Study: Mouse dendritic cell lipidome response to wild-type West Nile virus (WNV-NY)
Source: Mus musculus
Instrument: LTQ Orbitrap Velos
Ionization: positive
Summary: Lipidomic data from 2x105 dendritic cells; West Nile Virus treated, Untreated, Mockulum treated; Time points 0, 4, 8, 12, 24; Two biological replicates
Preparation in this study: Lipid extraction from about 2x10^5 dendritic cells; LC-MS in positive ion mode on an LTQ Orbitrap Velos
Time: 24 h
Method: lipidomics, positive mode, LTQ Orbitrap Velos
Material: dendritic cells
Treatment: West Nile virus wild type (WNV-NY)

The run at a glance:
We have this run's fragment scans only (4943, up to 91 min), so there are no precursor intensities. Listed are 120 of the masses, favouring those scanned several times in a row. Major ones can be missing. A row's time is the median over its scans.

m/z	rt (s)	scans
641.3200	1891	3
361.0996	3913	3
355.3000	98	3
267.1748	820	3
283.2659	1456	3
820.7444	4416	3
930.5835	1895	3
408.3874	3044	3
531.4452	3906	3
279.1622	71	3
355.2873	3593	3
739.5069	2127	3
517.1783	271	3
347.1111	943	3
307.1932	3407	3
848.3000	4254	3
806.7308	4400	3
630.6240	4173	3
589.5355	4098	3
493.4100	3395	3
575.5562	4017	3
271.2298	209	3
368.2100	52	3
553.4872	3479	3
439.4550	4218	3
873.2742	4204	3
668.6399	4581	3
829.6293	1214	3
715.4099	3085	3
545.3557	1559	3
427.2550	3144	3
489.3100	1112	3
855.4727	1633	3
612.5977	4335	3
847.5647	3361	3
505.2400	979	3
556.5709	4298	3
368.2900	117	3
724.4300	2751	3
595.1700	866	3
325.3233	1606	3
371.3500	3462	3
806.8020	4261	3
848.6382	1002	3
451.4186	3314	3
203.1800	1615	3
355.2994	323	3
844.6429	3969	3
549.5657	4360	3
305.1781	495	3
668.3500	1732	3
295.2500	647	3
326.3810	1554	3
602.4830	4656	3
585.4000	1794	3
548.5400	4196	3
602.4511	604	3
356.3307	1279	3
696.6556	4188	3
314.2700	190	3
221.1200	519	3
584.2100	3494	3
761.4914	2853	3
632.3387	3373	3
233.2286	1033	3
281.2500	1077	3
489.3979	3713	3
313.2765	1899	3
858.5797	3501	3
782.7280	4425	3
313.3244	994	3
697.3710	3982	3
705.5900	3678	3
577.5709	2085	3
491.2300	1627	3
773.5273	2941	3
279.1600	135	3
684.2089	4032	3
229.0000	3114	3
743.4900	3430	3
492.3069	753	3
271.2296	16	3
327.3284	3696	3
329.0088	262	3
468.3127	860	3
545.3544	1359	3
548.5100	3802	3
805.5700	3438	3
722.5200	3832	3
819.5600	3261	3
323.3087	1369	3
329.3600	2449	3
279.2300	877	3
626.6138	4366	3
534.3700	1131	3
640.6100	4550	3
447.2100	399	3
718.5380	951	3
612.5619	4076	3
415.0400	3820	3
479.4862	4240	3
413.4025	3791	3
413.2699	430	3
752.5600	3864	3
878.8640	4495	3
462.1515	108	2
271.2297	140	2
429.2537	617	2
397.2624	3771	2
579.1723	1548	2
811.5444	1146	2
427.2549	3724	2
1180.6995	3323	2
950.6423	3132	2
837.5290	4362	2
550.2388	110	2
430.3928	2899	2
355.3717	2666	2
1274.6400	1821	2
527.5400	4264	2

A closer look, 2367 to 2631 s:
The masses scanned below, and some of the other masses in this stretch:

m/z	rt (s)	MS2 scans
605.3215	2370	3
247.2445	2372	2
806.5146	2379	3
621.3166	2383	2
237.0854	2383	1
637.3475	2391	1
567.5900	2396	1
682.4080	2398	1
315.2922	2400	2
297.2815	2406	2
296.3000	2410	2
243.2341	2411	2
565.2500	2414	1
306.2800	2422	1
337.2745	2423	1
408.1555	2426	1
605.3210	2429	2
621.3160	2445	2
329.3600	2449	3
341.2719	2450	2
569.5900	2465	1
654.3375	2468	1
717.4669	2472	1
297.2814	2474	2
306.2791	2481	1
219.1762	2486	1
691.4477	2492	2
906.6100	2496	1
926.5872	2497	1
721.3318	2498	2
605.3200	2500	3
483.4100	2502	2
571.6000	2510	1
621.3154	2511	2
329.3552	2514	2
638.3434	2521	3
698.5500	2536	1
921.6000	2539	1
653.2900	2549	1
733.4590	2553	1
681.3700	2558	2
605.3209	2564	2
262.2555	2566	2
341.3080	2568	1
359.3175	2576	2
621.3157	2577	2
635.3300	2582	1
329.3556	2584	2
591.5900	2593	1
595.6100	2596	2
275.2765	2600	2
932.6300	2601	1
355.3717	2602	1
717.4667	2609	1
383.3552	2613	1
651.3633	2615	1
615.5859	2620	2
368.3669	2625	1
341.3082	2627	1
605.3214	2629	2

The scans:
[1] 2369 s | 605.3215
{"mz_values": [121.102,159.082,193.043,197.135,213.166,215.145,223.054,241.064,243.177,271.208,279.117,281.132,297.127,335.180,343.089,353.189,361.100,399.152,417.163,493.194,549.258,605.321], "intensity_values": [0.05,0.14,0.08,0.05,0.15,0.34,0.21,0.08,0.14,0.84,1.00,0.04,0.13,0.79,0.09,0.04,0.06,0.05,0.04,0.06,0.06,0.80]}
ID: C33H50O6P2, seen as [M+H]+. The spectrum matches Bis (2,4-di-tert-butylphenyl) pentaerythritol diphosphite, CC(C)(C)c1ccc(OP2OCC3(CO2)COP(Oc2ccc(C(C)(C)C)cc2C(C)(C)C)OC3)c(C(C)(C)C)c1 (MSI level 2).
Annotated peaks:
- 159.082 = C11H11O+
- 213.166 = C16H21+
- 215.145 = C15H19O+
- 223.054 = C11H12O3P+
- 243.177 = C17H23O+
- 271.208 = C19H27O+
- 279.117 = C15H20O3P+
- 335.180 = C19H28O3P+
- 605.321 = C33H51O6P2+ (precursor)

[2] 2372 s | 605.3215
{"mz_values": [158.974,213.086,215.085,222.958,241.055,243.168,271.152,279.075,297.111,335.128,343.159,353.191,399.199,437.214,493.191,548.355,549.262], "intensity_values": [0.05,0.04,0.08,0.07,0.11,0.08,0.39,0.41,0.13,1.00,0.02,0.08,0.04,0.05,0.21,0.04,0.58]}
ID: Composition C33H51O6P2+; not identified further. This scan alone may not settle the call.

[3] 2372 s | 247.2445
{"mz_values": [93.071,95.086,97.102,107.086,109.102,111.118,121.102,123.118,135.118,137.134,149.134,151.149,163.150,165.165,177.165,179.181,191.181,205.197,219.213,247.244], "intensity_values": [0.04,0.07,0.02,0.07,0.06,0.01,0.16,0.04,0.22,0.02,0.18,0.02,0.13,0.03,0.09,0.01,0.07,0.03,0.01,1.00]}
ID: Composition C18H31+; not identified further.
Annotated peaks:
- 93.071 = C7H9+
- 95.086 = C7H11+
- 97.102 = C7H13+
- 107.086 = C8H11+
- 109.102 = C8H13+
- 121.102 = C9H13+
- 123.118 = C9H15+
- 135.118 = C10H15+
- 137.134 = C10H17+
- 149.134 = C11H17+
- 151.149 = C11H19+
- 163.150 = C12H19+
- 165.165 = C12H21+
- 177.165 = C13H21+
- 179.181 = C13H23+
- 191.181 = C14H23+
- 205.197 = C15H25+
- 247.244 = C18H31+ (precursor)

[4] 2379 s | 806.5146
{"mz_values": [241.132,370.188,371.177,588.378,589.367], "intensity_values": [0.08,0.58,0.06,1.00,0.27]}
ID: Ion formula probably C48H69N3NaO6+. This scan alone may not settle the call.

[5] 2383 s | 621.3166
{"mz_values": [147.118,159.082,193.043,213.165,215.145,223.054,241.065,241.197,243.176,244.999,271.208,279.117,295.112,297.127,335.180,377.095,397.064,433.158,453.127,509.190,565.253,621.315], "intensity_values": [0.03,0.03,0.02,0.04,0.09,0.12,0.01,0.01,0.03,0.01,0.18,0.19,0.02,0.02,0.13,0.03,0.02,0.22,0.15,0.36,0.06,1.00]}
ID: Likely formula C33H50O7P2 ([M+H]+, ion C33H51O7P2+). Likely class: Benzene and substituted derivatives.
Annotated peaks:
- 147.118 = C11H15+
- 159.082 = C11H11O+
- 213.165 = C16H21+
- 215.145 = C15H19O+
- 223.054 = C11H12O3P+
- 241.197 = C18H25+
- 243.176 = C17H23O+
- 244.999 = C5H11O7P2+
- 271.208 = C19H27O+
- 279.117 = C15H20O3P+
- 295.112 = C15H20O4P+
- 297.127 = C15H22O4P+
- 335.180 = C19H28O3P+
- 377.095 = C15H23O7P2+
- 397.064 = C17H19O7P2+
- 433.158 = C19H31O7P2+
- 453.127 = C21H27O7P2+
- 509.190 = C25H35O7P2+
- 565.253 = C29H43O7P2+
- 621.315 = C33H51O7P2+ (precursor)

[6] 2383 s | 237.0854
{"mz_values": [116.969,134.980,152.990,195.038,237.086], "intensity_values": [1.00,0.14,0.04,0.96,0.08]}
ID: Probably not a sample metabolite as such: calcium adduct ion, CaC8H21O3S+.

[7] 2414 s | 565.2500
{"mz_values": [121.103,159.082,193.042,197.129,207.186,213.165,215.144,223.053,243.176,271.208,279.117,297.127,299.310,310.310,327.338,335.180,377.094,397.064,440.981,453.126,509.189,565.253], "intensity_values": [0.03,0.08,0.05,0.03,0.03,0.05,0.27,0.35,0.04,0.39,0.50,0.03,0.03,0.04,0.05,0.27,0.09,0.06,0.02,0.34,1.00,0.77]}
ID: Ion formula probably C29H43O7P2+.
Annotated peaks:
- 159.082 = C11H11O+
- 213.165 = C16H21+
- 215.144 = C15H19O+
- 223.053 = C11H12O3P+
- 271.208 = C19H27O+
- 279.117 = C15H20O3P+
- 335.180 = C19H28O3P+
- 377.094 = C15H23O7P2+
- 397.064 = C17H19O7P2+
- 453.126 = C21H27O7P2+
- 509.189 = C25H35O7P2+
- 565.253 = C29H43O7P2+ (precursor)

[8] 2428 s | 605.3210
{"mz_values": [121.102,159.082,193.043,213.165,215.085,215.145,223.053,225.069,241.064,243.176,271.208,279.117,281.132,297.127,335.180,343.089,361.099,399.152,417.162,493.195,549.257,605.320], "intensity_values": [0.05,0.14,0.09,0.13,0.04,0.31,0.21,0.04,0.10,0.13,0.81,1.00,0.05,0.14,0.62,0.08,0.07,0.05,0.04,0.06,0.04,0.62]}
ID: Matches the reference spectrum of Bis (2,4-di-tert-butylphenyl) pentaerythritol diphosphite. Formula C33H50O6P2, ion [M+H]+, structure CC(C)(C)c1ccc(OP2OCC3(CO2)COP(Oc2ccc(C(C)(C)C)cc2C(C)(C)C)OC3)c(C(C)(C)C)c1. Regioisomers cannot be ruled out by MS2.
Annotated peaks:
- 159.082 = C11H11O+
- 213.165 = C16H21+
- 215.145 = C15H19O+
- 223.053 = C11H12O3P+
- 243.176 = C17H23O+
- 271.208 = C19H27O+
- 279.117 = C15H20O3P+
- 335.180 = C19H28O3P+
- 605.320 = C33H51O6P2+ (precursor)

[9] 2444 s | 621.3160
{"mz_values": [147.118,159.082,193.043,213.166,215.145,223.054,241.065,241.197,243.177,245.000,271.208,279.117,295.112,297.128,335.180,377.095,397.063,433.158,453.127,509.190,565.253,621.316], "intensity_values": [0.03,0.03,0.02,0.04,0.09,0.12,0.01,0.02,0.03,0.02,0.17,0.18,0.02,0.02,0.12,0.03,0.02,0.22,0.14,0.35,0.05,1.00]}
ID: Likely formula C33H50O7P2 ([M+H]+, ion C33H51O7P2+). Likely class: Benzene and substituted derivatives.
Annotated peaks:
- 147.118 = C11H15+
- 159.082 = C11H11O+
- 213.166 = C16H21+
- 215.145 = C15H19O+
- 223.054 = C11H12O3P+
- 241.197 = C18H25+
- 243.177 = C17H23O+
- 245.000 = C5H11O7P2+
- 271.208 = C19H27O+
- 279.117 = C15H20O3P+
- 295.112 = C15H20O4P+
- 297.128 = C15H22O4P+
- 335.180 = C19H28O3P+
- 377.095 = C15H23O7P2+
- 397.063 = C17H19O7P2+
- 433.158 = C19H31O7P2+
- 453.127 = C21H27O7P2+
- 509.190 = C25H35O7P2+
- 565.253 = C29H43O7P2+
- 621.316 = C33H51O7P2+ (precursor)

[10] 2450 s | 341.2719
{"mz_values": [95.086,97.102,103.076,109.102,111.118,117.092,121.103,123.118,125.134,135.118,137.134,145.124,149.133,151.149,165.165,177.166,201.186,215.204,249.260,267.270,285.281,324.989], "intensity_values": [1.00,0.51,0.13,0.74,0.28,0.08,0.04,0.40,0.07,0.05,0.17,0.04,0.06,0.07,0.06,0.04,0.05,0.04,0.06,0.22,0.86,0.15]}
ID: Composition C20H37O4+; not identified further.
Annotated peaks:
- 95.086 = C7H11+
- 97.102 = C7H13+
- 103.076 = C5H11O2+
- 109.102 = C8H13+
- 111.118 = C8H15+
- 117.092 = C6H13O2+
- 121.103 = C9H13+
- 123.118 = C9H15+
- 125.134 = C9H17+
- 135.118 = C10H15+
- 137.134 = C10H17+
- 145.124 = C8H17O2+
- 149.133 = C11H17+
- 151.149 = C11H19+
- 165.165 = C12H21+
- 177.166 = C13H21+
- 201.186 = C12H25O2+
- 249.260 = C18H33+
- 267.270 = C18H35O+
- 285.281 = C18H37O2+

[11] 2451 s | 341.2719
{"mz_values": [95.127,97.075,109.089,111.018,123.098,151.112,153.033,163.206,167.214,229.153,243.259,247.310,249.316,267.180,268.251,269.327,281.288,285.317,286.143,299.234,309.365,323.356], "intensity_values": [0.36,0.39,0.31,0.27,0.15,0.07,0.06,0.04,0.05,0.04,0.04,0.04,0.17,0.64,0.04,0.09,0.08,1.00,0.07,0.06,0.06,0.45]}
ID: Composition C20H37O4+; not identified further. This scan alone may not settle the call. Much of the strong signal is not assigned to this ion.

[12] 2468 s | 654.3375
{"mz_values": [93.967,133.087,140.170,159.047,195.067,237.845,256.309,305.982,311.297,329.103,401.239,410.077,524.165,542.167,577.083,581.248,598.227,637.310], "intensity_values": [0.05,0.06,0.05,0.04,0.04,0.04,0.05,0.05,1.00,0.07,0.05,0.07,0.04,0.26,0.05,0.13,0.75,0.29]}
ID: Losses from the precursor: NH3 to 637.310. Small ions: 133.087 C6H13O3+.

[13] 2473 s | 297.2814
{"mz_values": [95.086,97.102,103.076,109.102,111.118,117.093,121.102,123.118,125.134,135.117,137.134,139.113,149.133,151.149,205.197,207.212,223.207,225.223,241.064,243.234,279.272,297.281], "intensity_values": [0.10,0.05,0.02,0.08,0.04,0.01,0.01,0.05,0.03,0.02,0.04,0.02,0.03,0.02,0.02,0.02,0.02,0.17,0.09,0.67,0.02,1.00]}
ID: Ion formula probably C19H37O2+.
Annotated peaks:
- 95.086 = C7H11+
- 97.102 = C7H13+
- 109.102 = C8H13+
- 111.118 = C8H15+
- 123.118 = C9H15+
- 137.134 = C10H17+
- 149.133 = C11H17+
- 225.223 = C15H29O+
- 243.234 = C15H31O2+
- 297.281 = C19H37O2+ (precursor)
Chance of each structure for C19H36O2 [M+H]+:
- 0.15 cyclobutyl pentadecanoate, CCCCCCCCCCCCCCC(=O)OC1CCC1
- 0.85 none of these

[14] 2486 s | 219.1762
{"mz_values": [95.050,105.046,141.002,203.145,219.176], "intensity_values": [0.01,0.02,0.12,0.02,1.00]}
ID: Ion formula probably C15H23O+. The call may need more than this one scan.

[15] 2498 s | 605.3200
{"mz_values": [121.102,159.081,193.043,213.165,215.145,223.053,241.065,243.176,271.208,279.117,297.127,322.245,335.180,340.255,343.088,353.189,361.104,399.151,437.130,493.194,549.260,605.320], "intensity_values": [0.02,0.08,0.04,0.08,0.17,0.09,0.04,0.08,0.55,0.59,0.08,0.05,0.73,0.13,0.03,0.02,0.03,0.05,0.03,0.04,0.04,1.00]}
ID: Formula C33H50O6P2, ion [M+H]+. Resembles Bis (2,4-di-tert-butylphenyl) pentaerythritol diphosphite (CC(C)(C)c1ccc(OP2OCC3(CO2)COP(Oc2ccc(C(C)(C)C)cc2C(C)(C)C)OC3)c(C(C)(C)C)c1) but not peak for peak; possibly an isomer.
Annotated peaks:
- 159.081 = C11H11O+
- 213.165 = C16H21+
- 215.145 = C15H19O+
- 223.053 = C11H12O3P+
- 243.176 = C17H23O+
- 271.208 = C19H27O+
- 279.117 = C15H20O3P+
- 335.180 = C19H28O3P+
- 605.320 = C33H51O6P2+ (precursor)

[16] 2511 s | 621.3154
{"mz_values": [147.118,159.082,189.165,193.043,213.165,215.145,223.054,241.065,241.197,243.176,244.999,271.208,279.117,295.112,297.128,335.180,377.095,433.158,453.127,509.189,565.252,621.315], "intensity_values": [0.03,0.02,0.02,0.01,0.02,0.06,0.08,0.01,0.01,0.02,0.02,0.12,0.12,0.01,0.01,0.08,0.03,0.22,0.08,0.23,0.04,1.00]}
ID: Likely formula C33H50O7P2 ([M+H]+, ion C33H51O7P2+). Likely class: Benzene and substituted derivatives.
Annotated peaks:
- 147.118 = C11H15+
- 159.082 = C11H11O+
- 189.165 = C14H21+
- 213.165 = C16H21+
- 215.145 = C15H19O+
- 223.054 = C11H12O3P+
- 241.065 = C11H14O4P+
- 241.197 = C18H25+
- 243.176 = C17H23O+
- 244.999 = C5H11O7P2+
- 271.208 = C19H27O+
- 279.117 = C15H20O3P+
- 295.112 = C15H20O4P+
- 297.128 = C15H22O4P+
- 335.180 = C19H28O3P+
- 377.095 = C15H23O7P2+
- 433.158 = C19H31O7P2+
- 453.127 = C21H27O7P2+
- 509.189 = C25H35O7P2+
- 565.252 = C29H43O7P2+
- 621.315 = C33H51O7P2+ (precursor)

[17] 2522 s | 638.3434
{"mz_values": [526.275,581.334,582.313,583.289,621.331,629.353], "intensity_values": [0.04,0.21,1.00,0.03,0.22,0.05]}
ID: Ion formula probably C33H54NO7P2+. This ion alone may not settle the call.

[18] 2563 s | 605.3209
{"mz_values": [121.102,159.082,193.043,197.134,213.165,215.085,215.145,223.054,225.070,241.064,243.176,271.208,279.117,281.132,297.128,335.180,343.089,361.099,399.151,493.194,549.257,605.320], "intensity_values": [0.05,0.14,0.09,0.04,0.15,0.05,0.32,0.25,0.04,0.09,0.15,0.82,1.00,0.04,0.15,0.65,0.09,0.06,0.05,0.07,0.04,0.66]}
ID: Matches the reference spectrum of Bis (2,4-di-tert-butylphenyl) pentaerythritol diphosphite. Formula C33H50O6P2, ion [M+H]+, structure CC(C)(C)c1ccc(OP2OCC3(CO2)COP(Oc2ccc(C(C)(C)C)cc2C(C)(C)C)OC3)c(C(C)(C)C)c1. Isomers are not excluded.
Annotated peaks:
- 159.082 = C11H11O+
- 213.165 = C16H21+
- 215.145 = C15H19O+
- 223.054 = C11H12O3P+
- 243.176 = C17H23O+
- 271.208 = C19H27O+
- 279.117 = C15H20O3P+
- 335.180 = C19H28O3P+
- 605.320 = C33H51O6P2+ (precursor)

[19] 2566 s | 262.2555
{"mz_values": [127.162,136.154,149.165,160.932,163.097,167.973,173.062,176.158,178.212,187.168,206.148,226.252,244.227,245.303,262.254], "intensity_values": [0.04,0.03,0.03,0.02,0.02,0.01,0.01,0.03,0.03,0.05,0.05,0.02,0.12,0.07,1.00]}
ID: Ion formula probably C18H32N+. This ion alone may not settle the call.

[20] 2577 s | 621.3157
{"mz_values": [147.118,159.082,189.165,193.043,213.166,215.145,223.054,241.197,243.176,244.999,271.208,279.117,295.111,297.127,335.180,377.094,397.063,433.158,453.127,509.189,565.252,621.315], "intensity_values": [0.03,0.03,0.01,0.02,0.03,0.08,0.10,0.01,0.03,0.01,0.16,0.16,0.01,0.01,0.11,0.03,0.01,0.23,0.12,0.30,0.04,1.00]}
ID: Likely formula C33H50O7P2 ([M+H]+, ion C33H51O7P2+). Likely class: Benzene and substituted derivatives.
Annotated peaks:
- 147.118 = C11H15+
- 159.082 = C11H11O+
- 189.165 = C14H21+
- 213.166 = C16H21+
- 215.145 = C15H19O+
- 223.054 = C11H12O3P+
- 243.176 = C17H23O+
- 244.999 = C5H11O7P2+
- 271.208 = C19H27O+
- 279.117 = C15H20O3P+
- 295.111 = C15H20O4P+
- 297.127 = C15H22O4P+
- 335.180 = C19H28O3P+
- 377.094 = C15H23O7P2+
- 397.063 = C17H19O7P2+
- 433.158 = C19H31O7P2+
- 453.127 = C21H27O7P2+
- 509.189 = C25H35O7P2+
- 565.252 = C29H43O7P2+
- 621.315 = C33H51O7P2+ (precursor)

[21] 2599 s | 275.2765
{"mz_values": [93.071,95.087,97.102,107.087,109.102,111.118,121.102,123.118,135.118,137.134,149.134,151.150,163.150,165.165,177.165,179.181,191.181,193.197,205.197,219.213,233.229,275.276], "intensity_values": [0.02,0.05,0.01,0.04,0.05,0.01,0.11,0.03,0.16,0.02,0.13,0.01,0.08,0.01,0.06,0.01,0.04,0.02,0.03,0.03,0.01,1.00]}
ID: Composition C20H35+; not identified further. Likely class: Unsaturated hydrocarbons.
Annotated peaks:
- 93.071 = C7H9+
- 95.087 = C7H11+
- 97.102 = C7H13+
- 107.087 = C8H11+
- 109.102 = C8H13+
- 111.118 = C8H15+
- 121.102 = C9H13+
- 123.118 = C9H15+
- 135.118 = C10H15+
- 137.134 = C10H17+
- 149.134 = C11H17+
- 151.150 = C11H19+
- 163.150 = C12H19+
- 165.165 = C12H21+
- 177.165 = C13H21+
- 179.181 = C13H23+
- 191.181 = C14H23+
- 193.197 = C14H25+
- 205.197 = C15H25+
- 219.213 = C16H27+
- 233.229 = C17H29+
- 275.276 = C20H35+ (precursor)

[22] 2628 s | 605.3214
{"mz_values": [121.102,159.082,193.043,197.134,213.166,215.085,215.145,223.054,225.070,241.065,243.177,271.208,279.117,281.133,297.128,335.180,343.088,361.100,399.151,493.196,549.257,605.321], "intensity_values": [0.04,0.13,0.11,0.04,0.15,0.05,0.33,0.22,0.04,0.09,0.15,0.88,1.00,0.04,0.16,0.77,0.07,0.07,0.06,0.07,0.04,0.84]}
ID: Neutral formula C33H50O6P2 ([M+H]+); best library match Bis (2,4-di-tert-butylphenyl) pentaerythritol diphosphite, SMILES CC(C)(C)c1ccc(OP2OCC3(CO2)COP(Oc2ccc(C(C)(C)C)cc2C(C)(C)C)OC3)c(C(C)(C)C)c1.
Annotated peaks:
- 159.082 = C11H11O+
- 213.166 = C16H21+
- 215.145 = C15H19O+
- 223.054 = C11H12O3P+
- 243.177 = C17H23O+
- 271.208 = C19H27O+
- 279.117 = C15H20O3P+
- 335.180 = C19H28O3P+
- 605.321 = C33H51O6P2+ (precursor)

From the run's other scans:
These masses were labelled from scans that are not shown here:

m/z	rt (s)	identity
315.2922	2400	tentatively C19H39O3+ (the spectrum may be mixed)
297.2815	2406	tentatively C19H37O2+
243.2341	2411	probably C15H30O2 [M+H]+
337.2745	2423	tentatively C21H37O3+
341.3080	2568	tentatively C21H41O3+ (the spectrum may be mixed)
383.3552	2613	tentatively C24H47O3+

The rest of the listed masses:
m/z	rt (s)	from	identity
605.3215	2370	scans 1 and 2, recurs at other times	putatively Bis (2,4-di-tert-butylphenyl) pentaerythritol diphosphite, C33H50O6P2 [M+H]+, usually a lab contaminant (perhaps background, or a peak's tail)
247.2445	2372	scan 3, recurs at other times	C18H31+ (perhaps background, or a peak's tail)
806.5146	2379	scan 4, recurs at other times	tentatively C48H69N3NaO6+ (perhaps background, or a peak's tail)
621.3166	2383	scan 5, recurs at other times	probably C33H50O7P2 [M+H]+ (perhaps background, or a peak's tail)
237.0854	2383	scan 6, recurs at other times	probably a calcium adduct ion (perhaps background, or a peak's tail)
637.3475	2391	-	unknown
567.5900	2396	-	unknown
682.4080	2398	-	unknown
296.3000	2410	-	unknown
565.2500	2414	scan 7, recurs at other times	tentatively C29H43O7P2+ (perhaps background, or a peak's tail)
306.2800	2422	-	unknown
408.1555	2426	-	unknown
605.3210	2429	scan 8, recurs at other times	putatively Bis (2,4-di-tert-butylphenyl) pentaerythritol diphosphite, C33H50O6P2 [M+H]+, usually a lab contaminant (perhaps background, or a peak's tail)
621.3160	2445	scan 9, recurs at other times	probably C33H50O7P2 [M+H]+ (perhaps background, or a peak's tail)
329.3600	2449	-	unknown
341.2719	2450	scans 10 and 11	C20H37O4+
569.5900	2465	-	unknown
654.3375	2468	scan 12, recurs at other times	unknown (perhaps background, or a peak's tail)
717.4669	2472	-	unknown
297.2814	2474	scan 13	tentatively C19H37O2+
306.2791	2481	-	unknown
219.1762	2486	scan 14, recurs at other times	tentatively C15H23O+ (perhaps background, or a peak's tail)
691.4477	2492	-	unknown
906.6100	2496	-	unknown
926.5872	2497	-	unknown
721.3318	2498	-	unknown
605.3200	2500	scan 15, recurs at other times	tentatively Bis (2,4-di-tert-butylphenyl) pentaerythritol diphosphite or an isomer, C33H50O6P2 [M+H]+, usually a lab contaminant (perhaps background, or a peak's tail)
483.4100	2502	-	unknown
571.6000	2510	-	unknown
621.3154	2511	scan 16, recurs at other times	probably C33H50O7P2 [M+H]+ (perhaps background, or a peak's tail)
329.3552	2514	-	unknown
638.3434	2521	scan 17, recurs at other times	tentatively C33H54NO7P2+ (perhaps background, or a peak's tail)
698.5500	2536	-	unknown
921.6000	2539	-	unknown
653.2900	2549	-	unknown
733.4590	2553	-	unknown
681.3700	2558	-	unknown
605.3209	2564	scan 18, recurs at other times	putatively Bis (2,4-di-tert-butylphenyl) pentaerythritol diphosphite, C33H50O6P2 [M+H]+, usually a lab contaminant (perhaps background, or a peak's tail)
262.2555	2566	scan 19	tentatively C18H32N+
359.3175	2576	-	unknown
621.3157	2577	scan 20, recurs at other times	probably C33H50O7P2 [M+H]+ (perhaps background, or a peak's tail)
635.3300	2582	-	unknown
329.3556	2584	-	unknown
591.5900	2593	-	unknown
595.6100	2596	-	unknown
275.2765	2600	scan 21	C20H35+
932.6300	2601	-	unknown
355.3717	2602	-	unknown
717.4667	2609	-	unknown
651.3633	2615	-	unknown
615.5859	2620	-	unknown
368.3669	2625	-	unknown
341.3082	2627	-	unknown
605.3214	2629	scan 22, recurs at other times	putatively Bis (2,4-di-tert-butylphenyl) pentaerythritol diphosphite, C33H50O6P2 [M+H]+, usually a lab contaminant (perhaps background, or a peak's tail)